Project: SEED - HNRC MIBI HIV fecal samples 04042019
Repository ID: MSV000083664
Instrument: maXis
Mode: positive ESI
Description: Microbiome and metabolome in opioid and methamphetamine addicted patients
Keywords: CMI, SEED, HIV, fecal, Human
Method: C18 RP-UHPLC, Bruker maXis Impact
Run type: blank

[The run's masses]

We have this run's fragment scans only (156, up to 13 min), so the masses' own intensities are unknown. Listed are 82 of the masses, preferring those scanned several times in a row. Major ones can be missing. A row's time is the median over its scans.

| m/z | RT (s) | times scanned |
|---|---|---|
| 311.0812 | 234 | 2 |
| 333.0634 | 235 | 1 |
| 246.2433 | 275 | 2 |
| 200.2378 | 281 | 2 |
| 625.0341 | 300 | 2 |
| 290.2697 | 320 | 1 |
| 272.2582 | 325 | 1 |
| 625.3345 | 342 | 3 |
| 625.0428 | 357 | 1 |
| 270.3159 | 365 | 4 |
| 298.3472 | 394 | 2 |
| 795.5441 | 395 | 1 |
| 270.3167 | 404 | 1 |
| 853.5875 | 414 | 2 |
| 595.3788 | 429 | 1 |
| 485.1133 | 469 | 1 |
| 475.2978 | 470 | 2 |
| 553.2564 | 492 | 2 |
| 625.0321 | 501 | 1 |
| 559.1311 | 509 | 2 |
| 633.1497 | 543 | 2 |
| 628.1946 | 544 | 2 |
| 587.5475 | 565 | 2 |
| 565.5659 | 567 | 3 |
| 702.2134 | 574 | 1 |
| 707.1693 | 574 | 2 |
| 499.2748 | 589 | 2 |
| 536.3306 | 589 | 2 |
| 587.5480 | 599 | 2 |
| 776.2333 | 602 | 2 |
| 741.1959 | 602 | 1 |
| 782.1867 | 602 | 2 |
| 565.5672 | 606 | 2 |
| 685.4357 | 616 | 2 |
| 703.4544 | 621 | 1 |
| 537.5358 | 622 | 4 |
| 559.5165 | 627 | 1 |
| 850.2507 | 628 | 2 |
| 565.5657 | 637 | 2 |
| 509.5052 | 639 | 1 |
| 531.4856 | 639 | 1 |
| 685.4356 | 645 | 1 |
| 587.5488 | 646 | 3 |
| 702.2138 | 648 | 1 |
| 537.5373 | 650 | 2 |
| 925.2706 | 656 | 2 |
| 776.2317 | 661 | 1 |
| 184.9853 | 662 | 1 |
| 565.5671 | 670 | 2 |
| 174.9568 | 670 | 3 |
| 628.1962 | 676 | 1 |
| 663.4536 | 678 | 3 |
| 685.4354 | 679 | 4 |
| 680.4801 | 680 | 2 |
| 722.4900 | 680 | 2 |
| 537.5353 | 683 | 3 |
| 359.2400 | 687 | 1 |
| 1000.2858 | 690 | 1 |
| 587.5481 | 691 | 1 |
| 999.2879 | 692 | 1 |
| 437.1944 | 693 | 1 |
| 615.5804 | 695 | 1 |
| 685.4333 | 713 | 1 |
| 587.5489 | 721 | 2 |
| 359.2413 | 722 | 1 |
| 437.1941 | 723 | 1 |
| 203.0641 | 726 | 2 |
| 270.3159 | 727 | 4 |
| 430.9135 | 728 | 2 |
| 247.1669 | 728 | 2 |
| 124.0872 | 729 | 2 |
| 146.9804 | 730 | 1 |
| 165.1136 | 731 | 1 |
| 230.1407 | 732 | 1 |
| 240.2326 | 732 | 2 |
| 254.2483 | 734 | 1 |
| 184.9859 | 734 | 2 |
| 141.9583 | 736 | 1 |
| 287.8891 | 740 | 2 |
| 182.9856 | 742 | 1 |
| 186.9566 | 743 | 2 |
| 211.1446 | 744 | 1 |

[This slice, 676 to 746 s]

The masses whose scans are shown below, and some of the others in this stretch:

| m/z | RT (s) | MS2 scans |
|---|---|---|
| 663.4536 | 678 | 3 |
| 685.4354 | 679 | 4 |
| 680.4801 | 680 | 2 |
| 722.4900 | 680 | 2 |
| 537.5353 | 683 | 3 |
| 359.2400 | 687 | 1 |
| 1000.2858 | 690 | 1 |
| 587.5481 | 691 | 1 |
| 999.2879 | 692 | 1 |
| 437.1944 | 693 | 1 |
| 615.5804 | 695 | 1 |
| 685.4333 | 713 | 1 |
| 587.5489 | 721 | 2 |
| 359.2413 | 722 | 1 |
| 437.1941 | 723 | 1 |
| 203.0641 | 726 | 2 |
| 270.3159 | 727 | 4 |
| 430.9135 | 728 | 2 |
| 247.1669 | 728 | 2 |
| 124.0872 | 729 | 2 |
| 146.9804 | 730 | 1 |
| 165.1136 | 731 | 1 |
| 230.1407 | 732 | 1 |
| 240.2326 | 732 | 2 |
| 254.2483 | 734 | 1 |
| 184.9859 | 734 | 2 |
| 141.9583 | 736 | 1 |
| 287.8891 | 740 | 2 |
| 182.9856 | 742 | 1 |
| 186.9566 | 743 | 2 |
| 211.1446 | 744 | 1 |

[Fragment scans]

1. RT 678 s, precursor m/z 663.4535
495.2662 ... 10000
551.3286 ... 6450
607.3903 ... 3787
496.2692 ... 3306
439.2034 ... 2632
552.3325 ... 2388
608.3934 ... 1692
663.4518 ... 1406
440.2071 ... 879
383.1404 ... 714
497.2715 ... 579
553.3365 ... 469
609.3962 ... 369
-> C42H63O4P, seen as [M+H]+. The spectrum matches Tris(2,4-di-tert-butylphenyl)phosphate, CC(C)(C)c1ccc(OP(=O)(Oc2ccc(C(C)(C)C)cc2C(C)(C)C)Oc2ccc(C(C)(C)C)cc2C(C)(C)C)c(C(C)(C)C)c1 (MSI level 2). A positional isomer or stereoisomer could give the same spectrum. Belongs to Organic acids and derivatives / Organic phosphoric acids and derivatives.
Peak assignments: 663.4518 precursor; 607.3903 C38H56O4P+ (loss of C4H8); 551.3286 C34H48O4P+ (loss of C8H16); 495.2662 C30H40O4P+ (loss of C12H24); 439.2034 C26H32O4P+; 383.1404 C22H24O4P+

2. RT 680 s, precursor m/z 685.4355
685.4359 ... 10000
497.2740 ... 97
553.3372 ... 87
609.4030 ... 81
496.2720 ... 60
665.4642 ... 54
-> Appears at about the same time as scan 1, and the two masses fit one molecule, C42H63O4P, as [M+H]+ there and [M+Na]+ here. [M+Na]+ of C42H63O4P, probably Tris(2,4-di-tert-butylphenyl)phosphate, CC(C)(C)c1ccc(OP(=O)(Oc2ccc(C(C)(C)C)cc2C(C)(C)C)Oc2ccc(C(C)(C)C)cc2C(C)(C)C)c(C(C)(C)C)c1. (p = 0.75). Likely class: Organic phosphoric acids and derivatives. This ion alone may not settle the call.
Peak assignments: 685.4359 precursor; 553.3372 C32H51NaO4P+ (loss of C10H12); 497.2740 C28H43NaO4P+ (loss of C14H20)

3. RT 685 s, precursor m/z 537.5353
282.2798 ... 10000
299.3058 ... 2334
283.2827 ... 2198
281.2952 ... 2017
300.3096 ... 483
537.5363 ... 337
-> [M+H]+ of C34H68N2O2; a weak lead is N-[2-(hexadecanoylamino)ethyl]hexadecanamide, CCCCCCCCCCCCCCCC(=O)NCCNC(=O)CCCCCCCCCCCCCCC or something close to it. (p = 0.68). Likely class: Fatty Acyls.
Peak assignments: 537.5363 precursor; 299.3058 C18H39N2O+; 282.2798 C18H36NO+; 281.2952 C18H37N2+

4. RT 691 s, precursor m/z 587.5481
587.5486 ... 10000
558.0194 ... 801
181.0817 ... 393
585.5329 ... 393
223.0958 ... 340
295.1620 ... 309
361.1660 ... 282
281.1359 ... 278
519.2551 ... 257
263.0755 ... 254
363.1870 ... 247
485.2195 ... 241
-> Best ion formula, uncertain: C36H72N2NaO2+. This ion alone may not settle the call.

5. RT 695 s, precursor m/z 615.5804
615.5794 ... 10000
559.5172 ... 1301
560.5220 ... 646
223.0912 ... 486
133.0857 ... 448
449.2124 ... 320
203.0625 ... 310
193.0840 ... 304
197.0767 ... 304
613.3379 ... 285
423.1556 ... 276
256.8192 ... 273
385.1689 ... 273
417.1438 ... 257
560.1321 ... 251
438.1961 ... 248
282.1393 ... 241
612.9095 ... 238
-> Likely inorganic or metal-containing ion. A better scan would help confirm this. (p = 0.78)

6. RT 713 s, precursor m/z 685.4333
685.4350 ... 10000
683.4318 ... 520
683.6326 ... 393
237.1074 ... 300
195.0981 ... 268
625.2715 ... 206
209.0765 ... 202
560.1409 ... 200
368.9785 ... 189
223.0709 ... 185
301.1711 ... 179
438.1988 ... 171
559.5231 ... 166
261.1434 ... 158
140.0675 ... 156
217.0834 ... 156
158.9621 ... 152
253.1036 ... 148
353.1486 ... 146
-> Best ion formula, uncertain: C42H63NaO4P+. This ion alone may not settle the call.

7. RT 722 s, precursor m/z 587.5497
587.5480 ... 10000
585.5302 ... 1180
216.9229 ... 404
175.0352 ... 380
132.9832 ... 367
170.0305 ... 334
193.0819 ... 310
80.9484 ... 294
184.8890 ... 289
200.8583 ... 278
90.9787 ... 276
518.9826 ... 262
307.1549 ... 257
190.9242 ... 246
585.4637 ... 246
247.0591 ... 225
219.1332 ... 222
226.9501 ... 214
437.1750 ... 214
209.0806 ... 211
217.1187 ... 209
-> Likely inorganic or metal-containing ion. A better scan would help confirm this. (p = 0.78)

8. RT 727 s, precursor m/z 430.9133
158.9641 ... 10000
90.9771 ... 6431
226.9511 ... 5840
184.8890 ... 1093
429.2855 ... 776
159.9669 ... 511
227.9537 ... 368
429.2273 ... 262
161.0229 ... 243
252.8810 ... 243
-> Likely salt cluster ion. (p = 0.84)

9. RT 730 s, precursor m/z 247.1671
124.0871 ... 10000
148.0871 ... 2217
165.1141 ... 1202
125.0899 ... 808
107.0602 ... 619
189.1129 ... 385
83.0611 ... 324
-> Best ion formula, uncertain: C12H19N6+. (p = 0.74).
Peak assignments: 165.1141 C8H13N4+ (loss of C4H6N2); 148.0871 C8H10N3+ (loss of C4H9N3); 124.0871 C6H10N3+ (loss of C6H9N3); 107.0602 C6H7N2+ (loss of C6H12N4)

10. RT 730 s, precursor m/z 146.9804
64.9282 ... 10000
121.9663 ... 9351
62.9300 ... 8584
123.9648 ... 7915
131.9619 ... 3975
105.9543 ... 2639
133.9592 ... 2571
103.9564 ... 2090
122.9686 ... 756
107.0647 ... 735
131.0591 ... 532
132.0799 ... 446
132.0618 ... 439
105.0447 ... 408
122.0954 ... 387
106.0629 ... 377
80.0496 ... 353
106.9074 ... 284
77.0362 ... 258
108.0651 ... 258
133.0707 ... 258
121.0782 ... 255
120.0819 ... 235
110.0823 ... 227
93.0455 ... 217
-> Likely inorganic or metal-containing ion. (p = 0.80)

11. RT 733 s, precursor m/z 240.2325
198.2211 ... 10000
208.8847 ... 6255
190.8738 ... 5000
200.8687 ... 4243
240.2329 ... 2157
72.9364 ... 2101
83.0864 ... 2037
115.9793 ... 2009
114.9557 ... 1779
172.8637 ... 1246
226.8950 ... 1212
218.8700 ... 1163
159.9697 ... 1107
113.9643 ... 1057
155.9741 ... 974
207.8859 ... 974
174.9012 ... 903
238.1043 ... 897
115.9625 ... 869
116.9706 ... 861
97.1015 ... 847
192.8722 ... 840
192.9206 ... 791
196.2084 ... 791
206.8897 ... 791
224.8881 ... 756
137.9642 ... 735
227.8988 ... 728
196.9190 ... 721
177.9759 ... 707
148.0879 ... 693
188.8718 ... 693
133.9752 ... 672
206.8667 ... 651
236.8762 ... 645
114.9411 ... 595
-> Best ion formula, uncertain: C15H30NO+. Much of the strong signal is not assigned to this ion.

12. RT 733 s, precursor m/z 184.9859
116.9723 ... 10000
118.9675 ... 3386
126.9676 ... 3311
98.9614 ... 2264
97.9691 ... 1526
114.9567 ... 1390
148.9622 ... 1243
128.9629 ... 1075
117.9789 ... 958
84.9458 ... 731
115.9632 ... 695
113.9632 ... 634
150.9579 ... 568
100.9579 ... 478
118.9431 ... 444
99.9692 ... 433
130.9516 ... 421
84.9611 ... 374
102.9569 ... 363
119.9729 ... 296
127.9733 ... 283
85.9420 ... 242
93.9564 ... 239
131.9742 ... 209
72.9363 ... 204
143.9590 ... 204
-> Likely inorganic or metal-containing ion. (p = 0.80)

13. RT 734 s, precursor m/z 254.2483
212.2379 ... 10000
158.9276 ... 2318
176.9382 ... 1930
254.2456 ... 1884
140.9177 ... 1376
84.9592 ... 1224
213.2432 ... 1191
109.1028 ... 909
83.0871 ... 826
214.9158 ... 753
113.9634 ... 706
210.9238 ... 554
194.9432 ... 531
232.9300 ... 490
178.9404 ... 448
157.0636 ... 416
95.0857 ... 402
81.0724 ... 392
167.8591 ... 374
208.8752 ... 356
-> Best ion formula, uncertain: C16H32NO+. (p = 0.61).
Peak assignments: 254.2456 precursor; 212.2379 C14H30N+ (loss of C2H2O); 95.0857 C7H11+ (loss of C9H21NO)
Possible structures for C16H33NO2 [M+H-H2O]+ (probability): 0.11 N-(3-hydroxytetradecan-2-yl)acetamide, CCCCCCCCCCCC(O)C(C)NC(C)=O; 0.89 something else

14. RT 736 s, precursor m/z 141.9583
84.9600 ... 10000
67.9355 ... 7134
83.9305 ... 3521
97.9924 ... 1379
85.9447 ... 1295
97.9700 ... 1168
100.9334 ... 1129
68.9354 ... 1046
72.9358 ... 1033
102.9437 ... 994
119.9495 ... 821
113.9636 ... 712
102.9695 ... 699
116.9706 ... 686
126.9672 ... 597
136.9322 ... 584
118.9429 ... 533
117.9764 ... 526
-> Likely inorganic or metal-containing ion. (p = 0.80)

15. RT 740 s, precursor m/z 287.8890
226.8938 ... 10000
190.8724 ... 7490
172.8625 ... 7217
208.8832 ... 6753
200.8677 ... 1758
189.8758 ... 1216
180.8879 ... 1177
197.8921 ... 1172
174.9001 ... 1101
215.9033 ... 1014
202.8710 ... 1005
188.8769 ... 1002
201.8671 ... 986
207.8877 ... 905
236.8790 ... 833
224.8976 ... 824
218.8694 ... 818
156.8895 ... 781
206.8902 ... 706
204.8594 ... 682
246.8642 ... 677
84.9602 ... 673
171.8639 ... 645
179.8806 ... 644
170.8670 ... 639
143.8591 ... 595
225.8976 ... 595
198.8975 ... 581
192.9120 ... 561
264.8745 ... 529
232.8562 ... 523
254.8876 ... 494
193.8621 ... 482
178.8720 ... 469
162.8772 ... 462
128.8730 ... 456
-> Likely inorganic or metal-containing ion. (p = 0.80)

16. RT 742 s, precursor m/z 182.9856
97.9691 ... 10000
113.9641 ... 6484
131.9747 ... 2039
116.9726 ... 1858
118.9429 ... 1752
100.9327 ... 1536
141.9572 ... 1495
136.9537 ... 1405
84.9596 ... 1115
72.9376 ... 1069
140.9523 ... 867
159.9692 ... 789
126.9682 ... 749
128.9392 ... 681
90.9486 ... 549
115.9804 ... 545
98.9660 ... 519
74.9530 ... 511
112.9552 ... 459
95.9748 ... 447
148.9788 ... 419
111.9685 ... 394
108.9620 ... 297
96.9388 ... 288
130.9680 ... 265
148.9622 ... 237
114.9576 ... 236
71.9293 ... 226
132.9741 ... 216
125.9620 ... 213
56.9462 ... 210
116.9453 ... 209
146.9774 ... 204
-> Likely inorganic or metal-containing ion. (p = 0.80)

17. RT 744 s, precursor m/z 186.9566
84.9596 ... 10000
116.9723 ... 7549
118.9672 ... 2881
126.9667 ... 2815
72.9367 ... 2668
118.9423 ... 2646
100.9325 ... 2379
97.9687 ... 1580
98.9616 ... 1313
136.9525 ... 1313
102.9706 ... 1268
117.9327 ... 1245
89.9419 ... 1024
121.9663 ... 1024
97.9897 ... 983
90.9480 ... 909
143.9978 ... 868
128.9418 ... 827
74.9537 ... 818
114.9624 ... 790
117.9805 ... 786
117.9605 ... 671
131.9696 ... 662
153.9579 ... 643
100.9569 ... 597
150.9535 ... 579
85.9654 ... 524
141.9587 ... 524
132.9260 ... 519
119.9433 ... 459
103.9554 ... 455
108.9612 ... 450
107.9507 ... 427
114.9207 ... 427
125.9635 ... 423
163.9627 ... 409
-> Likely inorganic or metal-containing ion. (p = 0.80)

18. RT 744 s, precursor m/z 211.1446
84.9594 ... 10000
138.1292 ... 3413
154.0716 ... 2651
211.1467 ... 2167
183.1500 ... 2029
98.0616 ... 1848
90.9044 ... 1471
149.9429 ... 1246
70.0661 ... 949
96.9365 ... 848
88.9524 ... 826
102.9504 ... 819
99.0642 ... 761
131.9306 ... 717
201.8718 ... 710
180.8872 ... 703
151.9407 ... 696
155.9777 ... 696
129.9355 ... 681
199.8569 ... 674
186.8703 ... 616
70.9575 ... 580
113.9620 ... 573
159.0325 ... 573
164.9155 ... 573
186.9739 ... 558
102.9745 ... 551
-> Best ion formula, uncertain: C11H19N2O2+. Much of the strong signal is not assigned to this ion.

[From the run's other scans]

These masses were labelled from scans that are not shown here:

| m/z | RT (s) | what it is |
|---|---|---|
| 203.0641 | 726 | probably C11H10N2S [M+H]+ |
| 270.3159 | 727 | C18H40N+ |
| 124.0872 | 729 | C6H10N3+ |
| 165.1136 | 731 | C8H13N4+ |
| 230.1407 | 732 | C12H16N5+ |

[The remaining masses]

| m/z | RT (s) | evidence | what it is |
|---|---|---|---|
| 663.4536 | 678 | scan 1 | putatively Tris(2,4-di-tert-butylphenyl)phosphate, C42H63O4P [M+H]+, usually a lab contaminant |
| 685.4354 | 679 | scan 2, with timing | probably [M+Na]+ of the molecule that gives 663.4536 (putatively Tris(2,4-di-tert-butylphenyl)phosphate), usually a lab contaminant |
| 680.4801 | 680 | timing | probably [M+NH4]+ of the molecule that gives 663.4536 (putatively Tris(2,4-di-tert-butylphenyl)phosphate), usually a lab contaminant |
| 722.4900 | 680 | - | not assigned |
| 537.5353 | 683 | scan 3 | tentatively N-[2-(hexadecanoylamino)ethyl]hexadecanamide or an isomer, C34H68N2O2 [M+H]+, usually a lab contaminant |
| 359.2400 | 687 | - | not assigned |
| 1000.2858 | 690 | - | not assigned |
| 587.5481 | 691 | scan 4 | tentatively C36H72N2NaO2+ |
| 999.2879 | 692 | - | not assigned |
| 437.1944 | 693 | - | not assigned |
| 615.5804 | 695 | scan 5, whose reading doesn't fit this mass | not assigned |
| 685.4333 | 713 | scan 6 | tentatively C42H63NaO4P+ |
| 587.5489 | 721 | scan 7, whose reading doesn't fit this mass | not assigned |
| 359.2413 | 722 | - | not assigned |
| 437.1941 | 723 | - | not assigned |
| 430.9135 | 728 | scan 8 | probably a salt cluster ion |
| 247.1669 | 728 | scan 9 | tentatively C12H19N6+ |
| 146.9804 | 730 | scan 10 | probably an inorganic or metal-containing ion |
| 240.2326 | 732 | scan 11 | tentatively C15H30NO+ (the spectrum may be mixed) |
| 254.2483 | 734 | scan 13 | tentatively C16H32NO+ |
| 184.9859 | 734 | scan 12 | probably an inorganic or metal-containing ion |
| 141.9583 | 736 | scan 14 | probably an inorganic or metal-containing ion |
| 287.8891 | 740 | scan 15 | probably an inorganic or metal-containing ion |
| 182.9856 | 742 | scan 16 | probably an inorganic or metal-containing ion |
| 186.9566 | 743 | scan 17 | probably an inorganic or metal-containing ion |
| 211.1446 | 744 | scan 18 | tentatively C11H19N2O2+ (the spectrum may be mixed) |

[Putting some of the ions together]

- At 678 s, 3 masses probably come from one molecule, putatively Tris(2,4-di-tert-butylphenyl)phosphate (C42H63O4P), usually a lab contaminant: 663.4536 [M+H]+, 685.4354 [M+Na]+ and 680.4801 [M+NH4]+.